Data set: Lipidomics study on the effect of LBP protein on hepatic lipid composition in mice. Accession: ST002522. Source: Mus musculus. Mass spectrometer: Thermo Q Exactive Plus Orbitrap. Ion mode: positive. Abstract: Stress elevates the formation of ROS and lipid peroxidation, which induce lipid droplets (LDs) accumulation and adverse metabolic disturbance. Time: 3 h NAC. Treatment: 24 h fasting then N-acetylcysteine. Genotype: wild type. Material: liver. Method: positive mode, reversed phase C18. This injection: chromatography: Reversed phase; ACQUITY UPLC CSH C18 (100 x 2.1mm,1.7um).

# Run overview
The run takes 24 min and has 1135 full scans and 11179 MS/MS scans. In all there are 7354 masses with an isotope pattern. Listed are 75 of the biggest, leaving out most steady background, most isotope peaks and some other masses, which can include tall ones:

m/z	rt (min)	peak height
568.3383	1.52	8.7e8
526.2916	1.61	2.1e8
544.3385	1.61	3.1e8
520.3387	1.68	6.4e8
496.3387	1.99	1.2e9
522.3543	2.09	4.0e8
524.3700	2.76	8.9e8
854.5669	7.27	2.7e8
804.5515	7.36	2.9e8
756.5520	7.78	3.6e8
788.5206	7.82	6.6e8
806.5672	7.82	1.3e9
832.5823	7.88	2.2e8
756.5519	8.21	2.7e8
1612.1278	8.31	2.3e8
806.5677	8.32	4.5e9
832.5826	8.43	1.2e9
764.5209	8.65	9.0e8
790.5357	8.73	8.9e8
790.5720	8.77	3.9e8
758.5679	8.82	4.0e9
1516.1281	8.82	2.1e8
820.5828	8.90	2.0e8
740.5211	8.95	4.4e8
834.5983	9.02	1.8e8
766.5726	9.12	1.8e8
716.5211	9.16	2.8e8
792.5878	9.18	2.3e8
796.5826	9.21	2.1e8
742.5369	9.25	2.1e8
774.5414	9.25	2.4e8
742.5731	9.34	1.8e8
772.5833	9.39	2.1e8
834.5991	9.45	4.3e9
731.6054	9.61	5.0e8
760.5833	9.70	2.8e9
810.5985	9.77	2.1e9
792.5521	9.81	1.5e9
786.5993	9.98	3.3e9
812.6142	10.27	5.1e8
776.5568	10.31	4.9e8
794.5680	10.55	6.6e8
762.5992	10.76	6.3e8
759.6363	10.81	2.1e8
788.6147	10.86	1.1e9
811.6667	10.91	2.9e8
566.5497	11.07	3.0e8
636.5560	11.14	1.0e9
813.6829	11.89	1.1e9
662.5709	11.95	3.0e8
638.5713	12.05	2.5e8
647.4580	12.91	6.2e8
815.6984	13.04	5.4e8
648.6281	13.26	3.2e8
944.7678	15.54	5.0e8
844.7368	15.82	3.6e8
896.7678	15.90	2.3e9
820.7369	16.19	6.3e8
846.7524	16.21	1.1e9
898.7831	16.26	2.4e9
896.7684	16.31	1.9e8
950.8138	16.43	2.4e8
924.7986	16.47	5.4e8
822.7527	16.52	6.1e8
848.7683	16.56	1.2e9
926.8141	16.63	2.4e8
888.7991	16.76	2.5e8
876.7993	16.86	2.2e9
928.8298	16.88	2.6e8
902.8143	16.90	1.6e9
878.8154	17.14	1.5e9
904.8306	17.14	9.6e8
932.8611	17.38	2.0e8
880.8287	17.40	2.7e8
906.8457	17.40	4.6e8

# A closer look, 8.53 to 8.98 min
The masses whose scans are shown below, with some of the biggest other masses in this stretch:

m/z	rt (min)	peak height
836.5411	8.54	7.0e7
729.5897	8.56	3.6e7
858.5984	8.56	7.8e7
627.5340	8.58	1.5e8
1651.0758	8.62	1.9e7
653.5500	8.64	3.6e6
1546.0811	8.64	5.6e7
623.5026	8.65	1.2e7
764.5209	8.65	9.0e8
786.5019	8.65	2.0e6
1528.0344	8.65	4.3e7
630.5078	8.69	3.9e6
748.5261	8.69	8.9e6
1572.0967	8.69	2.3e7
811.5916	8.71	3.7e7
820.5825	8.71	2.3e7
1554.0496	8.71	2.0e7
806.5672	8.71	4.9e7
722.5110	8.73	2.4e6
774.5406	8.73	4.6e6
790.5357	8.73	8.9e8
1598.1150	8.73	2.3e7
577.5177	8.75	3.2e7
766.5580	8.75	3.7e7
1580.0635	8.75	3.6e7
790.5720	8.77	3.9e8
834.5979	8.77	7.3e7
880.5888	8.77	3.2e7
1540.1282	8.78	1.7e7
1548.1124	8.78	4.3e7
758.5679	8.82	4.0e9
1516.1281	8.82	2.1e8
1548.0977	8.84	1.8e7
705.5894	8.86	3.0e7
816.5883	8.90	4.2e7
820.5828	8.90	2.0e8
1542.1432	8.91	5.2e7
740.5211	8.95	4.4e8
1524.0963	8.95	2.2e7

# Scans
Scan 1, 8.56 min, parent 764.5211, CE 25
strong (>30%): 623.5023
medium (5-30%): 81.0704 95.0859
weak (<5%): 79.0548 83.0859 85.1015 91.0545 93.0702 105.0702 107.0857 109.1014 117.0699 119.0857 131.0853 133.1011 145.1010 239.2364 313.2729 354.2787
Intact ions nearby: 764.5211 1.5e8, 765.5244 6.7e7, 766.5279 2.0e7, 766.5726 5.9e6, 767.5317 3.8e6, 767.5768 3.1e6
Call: PE 38:6, C43H74NO8P, [M+H]+; phosphatidylethanolamine by its class-specific fragments.

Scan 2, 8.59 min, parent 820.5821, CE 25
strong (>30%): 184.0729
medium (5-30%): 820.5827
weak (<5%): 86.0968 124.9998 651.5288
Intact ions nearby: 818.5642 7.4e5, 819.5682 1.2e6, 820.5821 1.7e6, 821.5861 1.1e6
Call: Assigned ions: 184.0729 C5H15NO4P+, 86.0968 C5H12N+. Composition C47H83NO8P+; not identified further. Class: Glycerophospholipids.

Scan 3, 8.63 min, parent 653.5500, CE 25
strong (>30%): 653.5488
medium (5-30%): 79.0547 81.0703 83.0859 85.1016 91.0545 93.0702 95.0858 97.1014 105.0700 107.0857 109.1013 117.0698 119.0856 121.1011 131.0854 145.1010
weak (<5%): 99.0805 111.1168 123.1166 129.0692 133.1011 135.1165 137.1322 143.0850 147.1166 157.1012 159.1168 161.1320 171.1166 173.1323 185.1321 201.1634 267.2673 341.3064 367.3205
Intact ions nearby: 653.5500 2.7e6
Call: Tentative composition C43H73O4+. Class: Glycerolipids.

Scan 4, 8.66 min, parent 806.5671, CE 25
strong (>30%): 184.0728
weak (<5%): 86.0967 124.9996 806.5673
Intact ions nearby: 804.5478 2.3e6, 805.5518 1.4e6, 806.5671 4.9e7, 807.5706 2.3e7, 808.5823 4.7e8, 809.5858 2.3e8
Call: [M+H]+ of PC 38:6, C46H80NO8P.

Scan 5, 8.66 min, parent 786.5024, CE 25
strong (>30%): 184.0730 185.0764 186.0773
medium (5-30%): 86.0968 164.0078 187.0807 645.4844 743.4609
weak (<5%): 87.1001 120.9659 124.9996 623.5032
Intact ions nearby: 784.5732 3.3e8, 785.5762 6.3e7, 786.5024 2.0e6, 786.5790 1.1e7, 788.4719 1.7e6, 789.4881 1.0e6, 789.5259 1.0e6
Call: Appears at about the same time as scan 1, and the two masses fit one molecule, C43H74NO8P, as [M+H]+ there and [M+Na]+ here. The ion is then C43H74NNaO8P+.

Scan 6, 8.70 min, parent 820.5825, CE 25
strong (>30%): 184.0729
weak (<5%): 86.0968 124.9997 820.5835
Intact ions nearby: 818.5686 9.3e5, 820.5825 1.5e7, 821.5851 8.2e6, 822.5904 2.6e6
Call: Assigned product ions: 184.0729 C5H15NO4P+, 86.0968 C5H12N+. Likely formula C47H82NO8P ([M+H]+, ion C47H83NO8P+). Class: Glycerophospholipids.

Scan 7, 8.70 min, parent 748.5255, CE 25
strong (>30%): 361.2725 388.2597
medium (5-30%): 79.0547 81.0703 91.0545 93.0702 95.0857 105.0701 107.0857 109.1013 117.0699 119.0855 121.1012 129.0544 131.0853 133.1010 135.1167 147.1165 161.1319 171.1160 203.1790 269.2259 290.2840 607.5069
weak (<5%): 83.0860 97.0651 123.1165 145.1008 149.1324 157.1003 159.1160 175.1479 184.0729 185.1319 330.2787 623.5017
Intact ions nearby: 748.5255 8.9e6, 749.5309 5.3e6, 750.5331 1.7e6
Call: Composition C43H75NO7P+; not identified further. Class: Glycerophospholipids.

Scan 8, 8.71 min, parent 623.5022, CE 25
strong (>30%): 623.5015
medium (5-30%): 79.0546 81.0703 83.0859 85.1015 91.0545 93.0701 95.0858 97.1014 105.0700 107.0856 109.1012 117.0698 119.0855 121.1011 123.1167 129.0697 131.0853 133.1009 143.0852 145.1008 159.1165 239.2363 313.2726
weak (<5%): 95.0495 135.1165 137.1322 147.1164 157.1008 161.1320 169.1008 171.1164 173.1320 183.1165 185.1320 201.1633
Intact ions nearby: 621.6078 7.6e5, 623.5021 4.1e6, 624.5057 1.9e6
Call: Fragment formulas: 131.0853 C10H11+, 109.1012 C8H13+, 95.0858 C7H11+, 93.0701 C7H9+, 91.0545 C7H7+, 81.0703 C6H9+. Likely formula C41H68O5 ([M+H-H2O]+, ion C41H67O4+). Class: Glycerolipids.

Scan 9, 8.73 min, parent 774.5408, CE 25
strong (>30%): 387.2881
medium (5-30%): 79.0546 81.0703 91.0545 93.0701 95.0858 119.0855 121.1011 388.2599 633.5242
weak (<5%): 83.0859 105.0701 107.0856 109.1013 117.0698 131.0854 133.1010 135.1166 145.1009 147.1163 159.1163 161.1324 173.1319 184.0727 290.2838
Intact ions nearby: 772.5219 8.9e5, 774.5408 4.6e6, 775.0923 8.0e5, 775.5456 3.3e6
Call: Composition C45H77NO7P+; not identified further.

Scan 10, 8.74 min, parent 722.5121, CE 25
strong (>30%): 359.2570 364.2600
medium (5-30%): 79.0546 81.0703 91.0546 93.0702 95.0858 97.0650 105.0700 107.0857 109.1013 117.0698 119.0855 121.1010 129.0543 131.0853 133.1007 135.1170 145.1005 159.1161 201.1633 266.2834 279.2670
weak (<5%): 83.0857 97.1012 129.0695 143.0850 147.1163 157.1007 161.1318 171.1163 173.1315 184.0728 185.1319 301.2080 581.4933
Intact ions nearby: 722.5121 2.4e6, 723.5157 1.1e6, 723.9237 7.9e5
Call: Composition C41H73NO7P+; not identified further. Class: Glycerophospholipids.

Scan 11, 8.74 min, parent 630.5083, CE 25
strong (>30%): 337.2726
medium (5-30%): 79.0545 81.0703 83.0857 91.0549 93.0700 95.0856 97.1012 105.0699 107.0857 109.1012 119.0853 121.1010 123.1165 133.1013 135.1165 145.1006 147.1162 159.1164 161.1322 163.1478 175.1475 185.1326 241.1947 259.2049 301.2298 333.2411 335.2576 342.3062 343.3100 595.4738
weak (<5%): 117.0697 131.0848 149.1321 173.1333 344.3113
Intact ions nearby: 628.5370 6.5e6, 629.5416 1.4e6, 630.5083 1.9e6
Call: Assigned ions: 241.1947 C18H25+, 161.1322 C12H17+, 95.0856 C7H11+, 81.0703 C6H9+. The fragments point to diacylglycerol: DG 18:2_18:4, C39H64O5, [M+NH4]+.

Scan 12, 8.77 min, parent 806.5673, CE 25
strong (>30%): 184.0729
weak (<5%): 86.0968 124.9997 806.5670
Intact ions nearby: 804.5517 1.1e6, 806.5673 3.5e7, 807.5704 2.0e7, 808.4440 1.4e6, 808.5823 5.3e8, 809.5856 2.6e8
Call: Assigned ions: 184.0729 C5H15NO4P+, 86.0968 C5H12N+. [M+H]+ of PC 38:6, C46H80NO8P.

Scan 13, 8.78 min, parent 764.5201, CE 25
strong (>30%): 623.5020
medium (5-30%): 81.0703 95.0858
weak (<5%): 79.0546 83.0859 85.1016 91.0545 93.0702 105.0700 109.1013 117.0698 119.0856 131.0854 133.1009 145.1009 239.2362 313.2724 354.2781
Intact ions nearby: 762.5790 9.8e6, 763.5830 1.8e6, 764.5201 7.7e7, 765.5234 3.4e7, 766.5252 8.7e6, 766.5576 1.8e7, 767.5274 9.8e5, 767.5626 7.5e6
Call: [M+H]+ of PE 38:6, C43H74NO8P (rule-based lipid annotation).

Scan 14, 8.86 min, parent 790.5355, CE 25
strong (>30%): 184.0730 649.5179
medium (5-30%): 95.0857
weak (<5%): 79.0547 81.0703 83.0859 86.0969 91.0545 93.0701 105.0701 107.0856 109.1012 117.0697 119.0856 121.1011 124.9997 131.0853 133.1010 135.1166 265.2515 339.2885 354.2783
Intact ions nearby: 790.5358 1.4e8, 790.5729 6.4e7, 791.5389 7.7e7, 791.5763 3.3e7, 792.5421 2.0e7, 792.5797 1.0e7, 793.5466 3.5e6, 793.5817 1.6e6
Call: Assigned product ions: 184.0730 C5H15NO4P+, 95.0857 C7H11+, 91.0545 C7H7+, 86.0969 C5H12N+, 81.0703 C6H9+. Composition C45H77NO8P+; not identified further. Class: Glycerophospholipids.

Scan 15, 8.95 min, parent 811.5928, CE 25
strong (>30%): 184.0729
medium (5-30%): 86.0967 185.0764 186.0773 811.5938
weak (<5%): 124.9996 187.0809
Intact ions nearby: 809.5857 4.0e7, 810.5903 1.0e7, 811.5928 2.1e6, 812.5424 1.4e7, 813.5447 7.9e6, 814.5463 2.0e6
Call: Tentative composition C45H84N2O8P+. This ion alone may not settle the call.

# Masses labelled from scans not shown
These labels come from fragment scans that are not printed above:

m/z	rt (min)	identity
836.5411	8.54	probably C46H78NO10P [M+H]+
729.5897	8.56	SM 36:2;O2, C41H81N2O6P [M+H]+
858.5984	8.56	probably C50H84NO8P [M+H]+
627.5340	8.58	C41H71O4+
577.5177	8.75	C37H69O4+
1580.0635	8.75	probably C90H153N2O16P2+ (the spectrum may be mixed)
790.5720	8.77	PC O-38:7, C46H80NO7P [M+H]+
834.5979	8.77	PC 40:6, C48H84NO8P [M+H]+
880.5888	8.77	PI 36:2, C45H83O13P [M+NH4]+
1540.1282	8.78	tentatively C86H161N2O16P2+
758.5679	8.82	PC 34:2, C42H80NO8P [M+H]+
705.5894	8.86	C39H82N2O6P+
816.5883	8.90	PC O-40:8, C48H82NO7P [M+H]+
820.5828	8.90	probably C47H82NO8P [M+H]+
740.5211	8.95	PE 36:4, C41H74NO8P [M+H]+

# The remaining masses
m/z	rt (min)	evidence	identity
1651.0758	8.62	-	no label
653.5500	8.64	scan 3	tentatively C43H73O4+
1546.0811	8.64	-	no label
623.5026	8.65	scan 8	probably C41H68O5 [M+H-H2O]+
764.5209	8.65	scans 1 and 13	PE 38:6, C43H74NO8P [M+H]+
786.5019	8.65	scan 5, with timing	probably [M+Na]+ of the molecule that gives 764.5209 (PE 38:6)
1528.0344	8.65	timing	probably [2M+H]+ of the molecule that gives 764.5209 (PE 38:6)
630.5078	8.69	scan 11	DG 18:2_18:4, C39H64O5 [M+NH4]+
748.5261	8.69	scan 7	C43H75NO7P+
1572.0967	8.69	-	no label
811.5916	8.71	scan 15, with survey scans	probably an isotope peak of 808.5825, and not the ion that its scan alone suggests
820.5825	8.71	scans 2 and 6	probably C47H82NO8P [M+H]+
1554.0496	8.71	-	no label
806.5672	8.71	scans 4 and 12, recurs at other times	PC 38:6, C46H80NO8P [M+H]+ (perhaps background, or a peak's tail)
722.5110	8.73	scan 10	C41H73NO7P+
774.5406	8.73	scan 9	probably C45H77NO7P+
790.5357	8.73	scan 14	C45H77NO8P+
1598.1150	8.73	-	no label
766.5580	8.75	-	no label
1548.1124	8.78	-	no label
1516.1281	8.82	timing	probably [2M+H]+ of the molecule that gives 758.5679 (PC 34:2)
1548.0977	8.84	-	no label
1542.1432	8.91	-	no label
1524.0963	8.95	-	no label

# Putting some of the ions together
- At 8.65 min, 3 masses probably come from one molecule, PE 38:6 (C43H74NO8P): 764.5209 [M+H]+, 786.5019 [M+Na]+ and 1528.0344 [2M+H]+.
- At 8.82 min, 2 masses probably come from one molecule, PC 34:2 (C42H80NO8P): 758.5679 [M+H]+ and 1516.1281 [2M+H]+.